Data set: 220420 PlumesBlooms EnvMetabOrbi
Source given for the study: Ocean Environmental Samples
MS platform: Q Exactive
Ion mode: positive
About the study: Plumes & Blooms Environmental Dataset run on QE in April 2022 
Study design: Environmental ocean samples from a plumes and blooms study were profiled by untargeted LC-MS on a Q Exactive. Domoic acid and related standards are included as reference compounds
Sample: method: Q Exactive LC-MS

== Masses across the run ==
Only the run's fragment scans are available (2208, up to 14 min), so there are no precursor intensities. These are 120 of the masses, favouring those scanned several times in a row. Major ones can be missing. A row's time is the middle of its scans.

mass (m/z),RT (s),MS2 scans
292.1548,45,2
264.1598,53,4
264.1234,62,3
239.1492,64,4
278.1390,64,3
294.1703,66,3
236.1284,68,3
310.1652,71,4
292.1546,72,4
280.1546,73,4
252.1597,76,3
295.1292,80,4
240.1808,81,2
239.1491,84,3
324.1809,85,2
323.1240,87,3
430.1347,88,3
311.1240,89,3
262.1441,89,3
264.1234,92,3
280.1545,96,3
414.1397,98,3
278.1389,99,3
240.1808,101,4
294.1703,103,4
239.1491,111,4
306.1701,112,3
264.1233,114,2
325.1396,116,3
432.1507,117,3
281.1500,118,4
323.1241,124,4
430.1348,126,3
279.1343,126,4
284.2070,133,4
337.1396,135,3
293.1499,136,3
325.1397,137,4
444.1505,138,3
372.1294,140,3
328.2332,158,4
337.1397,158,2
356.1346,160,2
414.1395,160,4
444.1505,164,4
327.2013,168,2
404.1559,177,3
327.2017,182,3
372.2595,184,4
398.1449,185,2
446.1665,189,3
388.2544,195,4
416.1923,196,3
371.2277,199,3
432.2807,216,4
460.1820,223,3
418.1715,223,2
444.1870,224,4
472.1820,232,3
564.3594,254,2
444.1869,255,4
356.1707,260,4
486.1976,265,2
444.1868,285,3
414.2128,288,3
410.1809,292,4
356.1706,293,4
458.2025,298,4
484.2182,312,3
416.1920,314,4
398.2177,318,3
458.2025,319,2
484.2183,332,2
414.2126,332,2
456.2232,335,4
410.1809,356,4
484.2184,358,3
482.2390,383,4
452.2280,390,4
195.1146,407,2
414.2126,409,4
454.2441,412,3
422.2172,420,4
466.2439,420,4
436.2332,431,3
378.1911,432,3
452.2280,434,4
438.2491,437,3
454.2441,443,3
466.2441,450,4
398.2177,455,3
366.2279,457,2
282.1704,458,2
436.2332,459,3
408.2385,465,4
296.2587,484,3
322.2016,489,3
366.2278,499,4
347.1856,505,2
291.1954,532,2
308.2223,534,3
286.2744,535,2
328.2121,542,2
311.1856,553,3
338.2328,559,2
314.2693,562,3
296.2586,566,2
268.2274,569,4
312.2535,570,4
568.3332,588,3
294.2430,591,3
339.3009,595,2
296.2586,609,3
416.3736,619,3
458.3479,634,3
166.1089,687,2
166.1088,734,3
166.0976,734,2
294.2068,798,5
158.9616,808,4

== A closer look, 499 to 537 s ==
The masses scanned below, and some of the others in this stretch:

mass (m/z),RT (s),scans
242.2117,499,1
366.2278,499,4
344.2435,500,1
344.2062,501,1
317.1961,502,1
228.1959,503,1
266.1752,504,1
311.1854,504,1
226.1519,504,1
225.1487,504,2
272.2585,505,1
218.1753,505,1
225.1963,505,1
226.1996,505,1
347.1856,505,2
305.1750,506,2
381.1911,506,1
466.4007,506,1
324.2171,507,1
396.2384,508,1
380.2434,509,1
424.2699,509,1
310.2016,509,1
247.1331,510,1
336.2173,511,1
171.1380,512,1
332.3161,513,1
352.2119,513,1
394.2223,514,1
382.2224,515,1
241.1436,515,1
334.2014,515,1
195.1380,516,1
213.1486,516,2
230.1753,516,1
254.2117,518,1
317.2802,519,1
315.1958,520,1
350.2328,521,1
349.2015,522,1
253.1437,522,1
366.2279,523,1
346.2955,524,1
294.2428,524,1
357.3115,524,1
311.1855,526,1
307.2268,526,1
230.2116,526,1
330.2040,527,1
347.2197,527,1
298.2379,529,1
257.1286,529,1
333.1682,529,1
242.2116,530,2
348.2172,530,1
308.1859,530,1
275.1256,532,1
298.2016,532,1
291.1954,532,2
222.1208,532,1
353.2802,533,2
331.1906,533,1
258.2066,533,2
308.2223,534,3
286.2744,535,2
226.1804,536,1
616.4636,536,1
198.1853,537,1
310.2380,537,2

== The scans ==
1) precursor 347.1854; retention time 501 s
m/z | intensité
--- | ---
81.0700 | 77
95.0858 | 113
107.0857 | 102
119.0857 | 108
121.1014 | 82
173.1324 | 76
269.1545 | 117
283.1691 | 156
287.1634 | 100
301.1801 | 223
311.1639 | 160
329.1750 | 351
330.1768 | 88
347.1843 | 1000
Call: Ion formula C20H27O5+; adduct and structure open. Estimated probability 1.00.
Peak formulas, by exact mass:
  81.0700 = C6H9+
  95.0858 = C7H11+
  107.0857 = C8H11+
  119.0857 = C9H11+
  121.1014 = C9H13+
  173.1324 = C13H17+
  269.1545 = C18H21O2+
  283.1691 = C19H23O2+
  301.1801 = C19H25O3+
  311.1639 = C20H23O3+
  329.1750 = C20H25O4+
  347.1843 = precursor

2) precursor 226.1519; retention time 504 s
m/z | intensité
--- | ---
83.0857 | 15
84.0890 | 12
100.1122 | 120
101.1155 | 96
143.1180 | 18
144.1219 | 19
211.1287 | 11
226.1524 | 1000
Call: Ion formula C13H21O3+; adduct and structure open. The selected precursor is its M+1 isotope peak.

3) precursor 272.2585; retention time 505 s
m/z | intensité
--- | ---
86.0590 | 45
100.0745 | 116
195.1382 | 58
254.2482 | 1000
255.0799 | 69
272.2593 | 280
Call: Likely formula C16H33NO2 ([M+H]+, ion C16H34NO2+). This scan alone may not settle the call. Estimated probability 0.84.
Peak formulas, by exact mass:
  254.2482 = C16H32NO+
  272.2593 = precursor

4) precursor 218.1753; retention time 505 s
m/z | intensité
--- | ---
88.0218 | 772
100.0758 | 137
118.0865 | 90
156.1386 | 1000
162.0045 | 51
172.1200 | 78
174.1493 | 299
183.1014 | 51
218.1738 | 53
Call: Likely formula C11H23NO3 ([M+H]+, ion C11H24NO3+). Estimated probability 0.74.
Peak formulas, by exact mass:
  100.0758 = C5H10NO+
  118.0865 = C5H12NO2+
  156.1386 = C9H18NO+
  174.1493 = C9H20NO2+
  218.1738 = precursor

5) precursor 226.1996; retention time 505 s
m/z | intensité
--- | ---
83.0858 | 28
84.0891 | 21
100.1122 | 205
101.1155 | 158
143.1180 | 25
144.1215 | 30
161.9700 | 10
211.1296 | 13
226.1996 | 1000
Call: Dicyclohexylurea, O=C(NC1CCCCC1)NC1CCCCC1; C13H24N2O, [M+H]+. No standard was run. Estimated probability 0.91. Likely class: Organic carbonic acids and derivatives. The selected precursor is its M+1 isotope peak.

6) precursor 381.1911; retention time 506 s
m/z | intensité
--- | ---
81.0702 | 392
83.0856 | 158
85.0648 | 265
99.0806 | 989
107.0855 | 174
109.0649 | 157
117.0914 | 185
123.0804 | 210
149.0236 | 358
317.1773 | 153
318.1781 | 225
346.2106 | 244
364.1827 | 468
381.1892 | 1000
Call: Likely formula C20H28O7 ([M+H]+, ion C20H29O7+). Estimated probability 0.82.
Peak formulas, by exact mass:
  81.0702 = C6H9+
  83.0856 = C6H11+
  85.0648 = C5H9O+
  99.0806 = C6H11O+
  107.0855 = C8H11+
  109.0649 = C7H9O+
  117.0914 = C6H13O2+
  123.0804 = C8H11O+
  149.0236 = C8H5O3+
  381.1892 = precursor

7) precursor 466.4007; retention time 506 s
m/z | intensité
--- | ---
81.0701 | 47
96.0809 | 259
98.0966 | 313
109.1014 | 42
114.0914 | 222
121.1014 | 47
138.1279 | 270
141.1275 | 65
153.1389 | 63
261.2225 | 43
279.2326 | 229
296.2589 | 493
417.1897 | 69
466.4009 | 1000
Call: By mass alone: 153.1389 C9H17N2+, 141.1275 C9H17O+, 138.1279 C9H16N+, 121.1014 C9H13+, 114.0914 C6H12NO+, 109.1014 C8H13+, 98.0966 C6H12N+, 96.0809 C6H10N+, 81.0701 C6H9+. Tentative formulas, best first: C27H52N3O3+ 0.49.

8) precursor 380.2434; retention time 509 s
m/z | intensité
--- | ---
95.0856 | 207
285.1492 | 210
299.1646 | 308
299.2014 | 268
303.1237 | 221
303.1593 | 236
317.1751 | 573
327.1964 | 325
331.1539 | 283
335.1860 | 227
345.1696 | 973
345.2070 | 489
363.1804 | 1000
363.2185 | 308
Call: Likely formula C21H30O5 ([M+NH4]+, ion C21H34NO5+). Estimated probability 0.90.
Peak formulas, by exact mass:
  95.0856 = C7H11+
  285.1492 = C18H21O3+
  299.1646 = C19H23O3+
  299.2014 = C20H27O2+
  303.1593 = C18H23O4+
  317.1751 = C19H25O4+
  327.1964 = C21H27O3+
  335.1860 = C19H27O5+
  345.2070 = C21H29O4+

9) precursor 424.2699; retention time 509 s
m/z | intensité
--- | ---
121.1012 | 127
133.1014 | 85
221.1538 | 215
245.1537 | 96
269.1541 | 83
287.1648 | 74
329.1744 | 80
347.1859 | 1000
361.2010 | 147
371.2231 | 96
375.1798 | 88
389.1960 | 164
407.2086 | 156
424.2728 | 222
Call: Likely formula C23H34O6 ([M+NH4]+, ion C23H38NO6+). Estimated probability 0.85.
Peak formulas, by exact mass:
  121.1012 = C9H13+
  133.1014 = C10H13+
  221.1538 = C14H21O2+
  245.1537 = C16H21O2+
  329.1744 = C20H25O4+
  347.1859 = C20H27O5+
  361.2010 = C21H29O5+
  371.2231 = C23H31O4+
  424.2728 = precursor

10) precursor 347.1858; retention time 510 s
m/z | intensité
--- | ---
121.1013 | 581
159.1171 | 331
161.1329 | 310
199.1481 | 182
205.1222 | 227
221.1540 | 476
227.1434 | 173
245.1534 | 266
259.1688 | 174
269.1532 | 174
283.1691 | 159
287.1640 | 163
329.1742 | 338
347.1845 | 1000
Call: Ion formula C20H27O5+; adduct and structure open. Estimated probability 1.00.
Peak formulas, by exact mass:
  121.1013 = C9H13+
  159.1171 = C12H15+
  161.1329 = C12H17+
  199.1481 = C15H19+
  205.1222 = C13H17O2+
  221.1540 = C14H21O2+
  227.1434 = C16H19O+
  245.1534 = C16H21O2+
  259.1688 = C17H23O2+
  269.1532 = C18H21O2+
  283.1691 = C19H23O2+
  287.1640 = C18H23O3+
  329.1742 = C20H25O4+
  347.1845 = precursor

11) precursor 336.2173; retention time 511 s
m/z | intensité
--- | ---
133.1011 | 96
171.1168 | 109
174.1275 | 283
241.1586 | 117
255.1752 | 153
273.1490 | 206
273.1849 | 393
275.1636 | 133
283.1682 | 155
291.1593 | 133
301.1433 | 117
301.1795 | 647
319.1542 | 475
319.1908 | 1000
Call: Losses from the precursor: NH3 to 319.1908, H2O + NH3 to 301.1795, C2H7N to 291.1593. By mass alone: 174.1275 C12H16N+, 171.1168 C13H15+, 133.1011 C10H13+.

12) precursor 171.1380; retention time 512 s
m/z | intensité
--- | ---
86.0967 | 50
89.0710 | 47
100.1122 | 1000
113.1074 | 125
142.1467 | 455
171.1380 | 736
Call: Likely formula C10H18O2 ([M+H]+, ion C10H19O2+). Much of the strong signal is not assigned to this ion.

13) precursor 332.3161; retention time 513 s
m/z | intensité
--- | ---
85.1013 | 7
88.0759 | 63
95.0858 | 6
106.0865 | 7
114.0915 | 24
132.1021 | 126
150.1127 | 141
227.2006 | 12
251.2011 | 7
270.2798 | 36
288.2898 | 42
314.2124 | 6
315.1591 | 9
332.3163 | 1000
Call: Likely tris(2-hydroxyethyl)-tridecylazanium, CCCCCCCCCCCCC[N+](CCO)(CCO)CCO or a close isomer (C19H42NO3, [M]+). Estimated probability 0.73. Likely class: Organonitrogen compounds.
Peak formulas, by exact mass:
  85.1013 = C6H13+
  88.0759 = C4H10NO+
  95.0858 = C7H11+
  106.0865 = C4H12NO2+
  114.0915 = C6H12NO+
  132.1021 = C6H14NO2+
  150.1127 = C6H16NO3+
  270.2798 = C17H36NO+
  288.2898 = C17H38NO2+
  332.3163 = precursor

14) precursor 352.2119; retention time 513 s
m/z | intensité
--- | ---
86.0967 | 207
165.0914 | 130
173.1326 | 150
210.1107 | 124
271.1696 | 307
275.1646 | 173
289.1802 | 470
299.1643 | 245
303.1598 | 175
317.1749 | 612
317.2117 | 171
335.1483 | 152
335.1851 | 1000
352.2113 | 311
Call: Ion formula C19H30NO5+; adduct and structure open. Estimated probability 1.00.
Peak formulas, by exact mass:
  165.0914 = C10H13O2+
  173.1326 = C13H17+
  271.1696 = C18H23O2+
  275.1646 = C17H23O3+
  289.1802 = C18H25O3+
  299.1643 = C19H23O3+
  303.1598 = C18H23O4+
  317.1749 = C19H25O4+
  335.1851 = C19H27O5+
  352.2113 = precursor

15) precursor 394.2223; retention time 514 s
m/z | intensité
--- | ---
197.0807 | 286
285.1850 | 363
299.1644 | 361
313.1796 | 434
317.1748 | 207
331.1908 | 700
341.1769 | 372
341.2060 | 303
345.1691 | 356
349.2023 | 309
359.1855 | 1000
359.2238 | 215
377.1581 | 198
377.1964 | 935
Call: Likely formula C21H28O6 ([M+NH4]+, ion C21H32NO6+). Estimated probability 0.94.
Peak formulas, by exact mass:
  197.0807 = C10H13O4+
  285.1850 = C19H25O2+
  299.1644 = C19H23O3+
  313.1796 = C20H25O3+
  317.1748 = C19H25O4+
  331.1908 = C20H27O4+
  345.1691 = C20H25O5+
  349.2023 = C20H29O5+
  359.1855 = C21H27O5+
  377.1964 = C21H29O6+

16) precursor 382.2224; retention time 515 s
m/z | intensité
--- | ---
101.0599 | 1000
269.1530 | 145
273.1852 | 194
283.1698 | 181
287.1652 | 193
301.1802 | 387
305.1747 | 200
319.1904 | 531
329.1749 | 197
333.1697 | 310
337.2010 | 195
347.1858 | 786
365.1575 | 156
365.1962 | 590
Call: Likely formula C20H28O6 ([M+NH4]+, ion C20H32NO6+). Estimated probability 0.95.
Peak formulas, by exact mass:
  101.0599 = C5H9O2+
  269.1530 = C18H21O2+
  273.1852 = C18H25O2+
  283.1698 = C19H23O2+
  287.1652 = C18H23O3+
  301.1802 = C19H25O3+
  305.1747 = C18H25O4+
  319.1904 = C19H27O4+
  329.1749 = C20H25O4+
  333.1697 = C19H25O5+
  337.2010 = C19H29O5+
  347.1858 = C20H27O5+
  365.1962 = C20H29O6+

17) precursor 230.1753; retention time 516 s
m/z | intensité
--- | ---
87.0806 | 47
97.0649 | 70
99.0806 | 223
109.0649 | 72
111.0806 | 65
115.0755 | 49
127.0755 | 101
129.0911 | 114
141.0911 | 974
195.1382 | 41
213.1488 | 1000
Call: Likely formula C12H20O3 ([M+NH4]+, ion C12H24NO3+). Estimated probability 0.94.
Peak formulas, by exact mass:
  87.0806 = C5H11O+
  97.0649 = C6H9O+
  99.0806 = C6H11O+
  109.0649 = C7H9O+
  111.0806 = C7H11O+
  115.0755 = C6H11O2+
  127.0755 = C7H11O2+
  129.0911 = C7H13O2+
  141.0911 = C8H13O2+
  195.1382 = C12H19O2+
  213.1488 = C12H21O3+

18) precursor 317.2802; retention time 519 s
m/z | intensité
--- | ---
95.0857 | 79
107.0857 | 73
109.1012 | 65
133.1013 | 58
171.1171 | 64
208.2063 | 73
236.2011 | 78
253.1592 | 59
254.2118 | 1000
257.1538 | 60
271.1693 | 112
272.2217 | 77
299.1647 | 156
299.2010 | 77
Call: Best ion formula, uncertain: C17H37N2O3+. Another ion of the same compound would help confirm this. Estimated probability 0.63.
Peak formulas, by exact mass:
  95.0857 = C7H11+
  107.0857 = C8H11+
  109.1012 = C8H13+
  133.1013 = C10H13+
  171.1171 = C13H15+
  208.2063 = C14H26N+
  236.2011 = C15H26NO+
  254.2118 = C15H28NO2+
  272.2217 = C15H30NO3+

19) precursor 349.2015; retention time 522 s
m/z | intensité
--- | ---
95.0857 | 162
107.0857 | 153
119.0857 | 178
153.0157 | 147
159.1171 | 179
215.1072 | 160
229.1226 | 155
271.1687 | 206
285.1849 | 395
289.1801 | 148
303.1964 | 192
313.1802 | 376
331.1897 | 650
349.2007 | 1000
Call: Likely formula C20H28O5 ([M+H]+, ion C20H29O5+). Estimated probability 0.85.
Peak formulas, by exact mass:
  95.0857 = C7H11+
  107.0857 = C8H11+
  119.0857 = C9H11+
  159.1171 = C12H15+
  215.1072 = C14H15O2+
  229.1226 = C15H17O2+
  271.1687 = C18H23O2+
  285.1849 = C19H25O2+
  289.1801 = C18H25O3+
  303.1964 = C19H27O3+
  313.1802 = C20H25O3+
  349.2007 = precursor

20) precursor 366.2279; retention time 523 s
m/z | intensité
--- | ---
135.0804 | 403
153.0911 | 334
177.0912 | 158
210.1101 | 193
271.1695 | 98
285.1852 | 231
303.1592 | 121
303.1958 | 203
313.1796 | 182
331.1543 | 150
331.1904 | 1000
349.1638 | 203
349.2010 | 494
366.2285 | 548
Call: Comes out with scan 19, and together they fit one molecule, C20H28O5, as [M+H]+ there and [M+NH4]+ here. That would make the ion C20H32NO5+.
Peak formulas, by exact mass:
  135.0804 = C9H11O+
  153.0911 = C9H13O2+
  177.0912 = C11H13O2+
  271.1695 = C18H23O2+
  285.1852 = C19H25O2+
  303.1592 = C18H23O4+
  303.1958 = C19H27O3+
  313.1796 = C20H25O3+
  331.1904 = C20H27O4+
  349.2010 = C20H29O5+
  366.2285 = precursor

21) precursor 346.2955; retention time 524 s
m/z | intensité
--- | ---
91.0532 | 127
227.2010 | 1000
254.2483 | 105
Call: Tentative formulas, best first: C19H40NO4+ 0.60. If C19H40NO4+: fragments: 254.2483 C16H32NO+, 227.2010 C14H27O2+.

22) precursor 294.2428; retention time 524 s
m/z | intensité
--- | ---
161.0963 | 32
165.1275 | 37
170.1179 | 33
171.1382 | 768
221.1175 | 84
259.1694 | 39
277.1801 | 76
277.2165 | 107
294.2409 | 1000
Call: Losses from the precursor: NH3 to 277.2165. Tentative formulas, best first: C18H32NO2+ 0.80. If C18H32NO2+: assigned ions: 277.2165 C18H29O2+, 171.1382 C10H19O2+, 170.1179 C9H16NO2+, 165.1275 C11H17O+, 161.0963 C11H13O+.

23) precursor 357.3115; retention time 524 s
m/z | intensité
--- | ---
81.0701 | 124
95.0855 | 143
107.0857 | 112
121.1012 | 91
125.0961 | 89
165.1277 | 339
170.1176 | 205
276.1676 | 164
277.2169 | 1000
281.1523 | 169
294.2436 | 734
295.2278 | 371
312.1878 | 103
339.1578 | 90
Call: Best ion formula, uncertain: C20H41N2O3+. Another ion of the same compound would help confirm this.

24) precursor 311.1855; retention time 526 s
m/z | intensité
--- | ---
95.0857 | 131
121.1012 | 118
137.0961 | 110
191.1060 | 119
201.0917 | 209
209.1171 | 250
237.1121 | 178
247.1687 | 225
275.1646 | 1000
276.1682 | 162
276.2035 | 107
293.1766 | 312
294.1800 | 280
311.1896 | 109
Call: Likely formula C17H26O5 ([M+H]+, ion C17H27O5+). Estimated probability 0.81.
Peak formulas, by exact mass:
  95.0857 = C7H11+
  121.1012 = C9H13+
  137.0961 = C9H13O+
  191.1060 = C12H15O2+
  209.1171 = C12H17O3+
  237.1121 = C13H17O4+
  247.1687 = C16H23O2+
  275.1646 = C17H23O3+

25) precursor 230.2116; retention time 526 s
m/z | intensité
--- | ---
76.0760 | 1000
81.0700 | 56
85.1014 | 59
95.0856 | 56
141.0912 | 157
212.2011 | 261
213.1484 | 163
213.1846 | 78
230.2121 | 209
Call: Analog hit: Lauric isopropanolamide | CCCCCCCCCCCC(=O)NCC(C)O | [M+H]+ | delta -28.0313 | -C2H4. That gives C13H27NO2 ([M+H]+). Suggests C2H4 fewer (chain two carbons shorter). The scaffold is a hypothesis.
Peak formulas, by exact mass:
  76.0760 = C3H10NO+
  81.0700 = C6H9+
  85.1014 = C6H13+
  95.0856 = C7H11+
  212.2011 = C13H26NO+
  213.1846 = C13H25O2+
  230.2121 = precursor

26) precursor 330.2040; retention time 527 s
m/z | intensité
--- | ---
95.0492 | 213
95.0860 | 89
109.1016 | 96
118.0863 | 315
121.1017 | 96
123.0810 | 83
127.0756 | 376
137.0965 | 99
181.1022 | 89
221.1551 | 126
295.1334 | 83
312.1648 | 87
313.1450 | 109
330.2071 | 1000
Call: By mass alone: 137.0965 C9H13O+, 127.0756 C7H11O2+, 123.0810 C8H11O+, 121.1017 C9H13+, 118.0863 C5H12NO2+, 109.1016 C8H13+, 95.0860 C7H11+, 95.0492 C6H7O+.

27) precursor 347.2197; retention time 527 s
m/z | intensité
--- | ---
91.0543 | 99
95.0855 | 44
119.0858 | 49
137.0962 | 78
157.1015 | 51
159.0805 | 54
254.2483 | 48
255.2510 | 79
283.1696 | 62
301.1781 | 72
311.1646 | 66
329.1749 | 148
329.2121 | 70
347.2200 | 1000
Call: Likely formula C19H32O4 ([M+Na]+, ion C19H32NaO4+). Another ion of the same compound would help confirm this. Estimated probability 0.88.
Peak formulas, by exact mass:
  91.0543 = C7H7+
  95.0855 = C7H11+
  119.0858 = C9H11+
  137.0962 = C9H13O+
  157.1015 = C12H13+
  159.0805 = C11H11O+
  301.1781 = C17H26NaO3+
  347.2200 = precursor

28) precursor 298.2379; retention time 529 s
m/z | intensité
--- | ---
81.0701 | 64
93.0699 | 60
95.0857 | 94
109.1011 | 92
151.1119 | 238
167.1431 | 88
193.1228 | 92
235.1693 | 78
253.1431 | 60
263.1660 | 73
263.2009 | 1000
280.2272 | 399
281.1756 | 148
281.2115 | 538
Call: Ion formula C17H32NO3+; adduct and structure open. Estimated probability 1.00. Likely class: Hydroxy acids and derivatives.
Peak formulas, by exact mass:
  81.0701 = C6H9+
  93.0699 = C7H9+
  95.0857 = C7H11+
  109.1011 = C8H13+
  151.1119 = C10H15O+
  167.1431 = C11H19O+
  235.1693 = C15H23O2+
  263.2009 = C17H27O2+
  280.2272 = C17H30NO2+
  281.2115 = C17H29O3+

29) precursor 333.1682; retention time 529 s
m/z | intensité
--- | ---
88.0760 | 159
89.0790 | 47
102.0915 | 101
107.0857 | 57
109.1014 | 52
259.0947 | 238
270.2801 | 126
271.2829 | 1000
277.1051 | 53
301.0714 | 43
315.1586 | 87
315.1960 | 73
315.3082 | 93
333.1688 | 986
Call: Elutes with scan 24, and the two masses fit one molecule, C17H26O5, as [M+H]+ there and [M+Na]+ here. So this ion is probably C17H26NaO5+.

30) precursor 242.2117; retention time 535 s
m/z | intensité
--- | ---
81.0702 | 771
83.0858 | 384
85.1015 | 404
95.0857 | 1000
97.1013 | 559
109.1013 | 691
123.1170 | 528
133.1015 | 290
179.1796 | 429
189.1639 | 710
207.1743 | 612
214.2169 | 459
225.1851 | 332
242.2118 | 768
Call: Ion formula C14H28NO2+; adduct and structure open. Estimated probability 1.00.
Peak formulas, by exact mass:
  81.0702 = C6H9+
  83.0858 = C6H11+
  85.1015 = C6H13+
  95.0857 = C7H11+
  97.1013 = C7H13+
  109.1013 = C8H13+
  123.1170 = C9H15+
  133.1015 = C10H13+
  179.1796 = C13H23+
  189.1639 = C14H21+
  207.1743 = C14H23O+
  214.2169 = C13H28NO+
  225.1851 = C14H25O2+
  242.2118 = precursor

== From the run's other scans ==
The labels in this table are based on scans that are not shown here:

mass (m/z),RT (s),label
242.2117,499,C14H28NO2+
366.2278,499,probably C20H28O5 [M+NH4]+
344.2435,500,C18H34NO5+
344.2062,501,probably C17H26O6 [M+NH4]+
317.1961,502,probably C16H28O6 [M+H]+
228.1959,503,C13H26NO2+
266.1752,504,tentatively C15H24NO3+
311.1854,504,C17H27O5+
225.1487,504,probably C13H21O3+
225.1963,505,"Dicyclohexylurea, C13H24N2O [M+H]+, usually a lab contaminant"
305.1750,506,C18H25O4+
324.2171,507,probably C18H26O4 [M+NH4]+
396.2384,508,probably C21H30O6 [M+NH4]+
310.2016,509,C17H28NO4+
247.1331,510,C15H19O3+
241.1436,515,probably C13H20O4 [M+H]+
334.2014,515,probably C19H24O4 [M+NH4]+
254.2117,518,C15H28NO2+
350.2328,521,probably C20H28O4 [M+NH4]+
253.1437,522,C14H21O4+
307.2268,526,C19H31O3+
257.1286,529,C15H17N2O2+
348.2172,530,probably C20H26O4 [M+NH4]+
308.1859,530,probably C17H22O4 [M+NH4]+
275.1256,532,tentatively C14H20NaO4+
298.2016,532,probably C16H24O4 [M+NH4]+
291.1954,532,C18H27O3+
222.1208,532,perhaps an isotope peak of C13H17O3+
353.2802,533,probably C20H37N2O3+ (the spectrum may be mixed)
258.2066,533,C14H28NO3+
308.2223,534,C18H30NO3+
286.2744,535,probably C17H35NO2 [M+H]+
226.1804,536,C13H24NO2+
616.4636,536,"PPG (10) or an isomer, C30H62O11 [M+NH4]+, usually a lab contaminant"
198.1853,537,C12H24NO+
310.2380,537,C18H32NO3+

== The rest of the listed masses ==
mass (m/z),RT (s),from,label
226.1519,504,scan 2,perhaps an isotope peak of C13H21O3+
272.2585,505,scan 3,probably C16H33NO2 [M+H]+
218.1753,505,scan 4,probably C11H23NO3 [M+H]+
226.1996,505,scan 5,perhaps an isotope peak of C13H25N2O+
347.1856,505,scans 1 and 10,C20H27O5+
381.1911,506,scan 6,probably C20H28O7 [M+H]+
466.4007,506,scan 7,unassigned
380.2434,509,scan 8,probably C21H30O5 [M+NH4]+
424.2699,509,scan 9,probably C23H34O6 [M+NH4]+
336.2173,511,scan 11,unassigned
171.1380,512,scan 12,probably C10H18O2 [M+H]+ (the spectrum may be mixed)
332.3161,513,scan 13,"likely tris(2-hydroxyethyl)-tridecylazanium or an isomer, C19H42NO3 [M]+, usually a lab contaminant"
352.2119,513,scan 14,C19H30NO5+
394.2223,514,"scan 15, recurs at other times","probably C21H28O6 [M+NH4]+ (perhaps background, or a peak's tail)"
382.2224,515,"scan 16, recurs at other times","probably C20H28O6 [M+NH4]+ (perhaps background, or a peak's tail)"
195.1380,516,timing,probably [M+H-H2O]+ of the molecule that gives 230.1753 (C12H20O3)
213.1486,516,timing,probably [M+H]+ of the molecule that gives 230.1753 (C12H20O3)
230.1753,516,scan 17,probably C12H20O3 [M+NH4]+
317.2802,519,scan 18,tentatively C17H37N2O3+
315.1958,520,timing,probably [M+H-H2O]+ of the molecule that gives 350.2328 (C20H28O4)
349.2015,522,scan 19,probably C20H28O5 [M+H]+
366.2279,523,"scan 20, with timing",probably [M+NH4]+ of the molecule that gives 349.2015 (C20H28O5)
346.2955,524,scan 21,unassigned
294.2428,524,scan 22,unassigned
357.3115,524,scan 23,tentatively C20H41N2O3+
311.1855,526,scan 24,probably C17H26O5 [M+H]+
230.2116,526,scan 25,probably C13H27NO2 [M+H]+
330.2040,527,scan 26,unassigned
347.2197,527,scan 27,probably C19H32O4 [M+Na]+
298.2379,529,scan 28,C17H32NO3+
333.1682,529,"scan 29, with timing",probably [M+Na]+ of the molecule that gives 311.1855 (C17H26O5)
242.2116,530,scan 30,C14H28NO2+
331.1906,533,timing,probably [M+H]+ of the molecule that gives 348.2172 (C20H26O4)

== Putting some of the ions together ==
- At 516 s, 3 masses probably come from one molecule, C12H20O3: 230.1753 [M+NH4]+, 213.1486 [M+H]+ and 195.1380 [M+H-H2O]+.
- At 521 s, 2 masses probably come from one molecule, C20H28O4: 350.2328 [M+NH4]+ and 315.1958 [M+H-H2O]+.
- At 522 s, 2 masses probably come from one molecule, C20H28O5: 349.2015 [M+H]+ and 366.2279 [M+NH4]+.
- At 526 s, 2 masses probably come from one molecule, C17H26O5: 311.1855 [M+H]+ and 333.1682 [M+Na]+.
- At 530 s, 2 masses probably come from one molecule, C20H26O4: 348.2172 [M+NH4]+ and 331.1906 [M+H]+.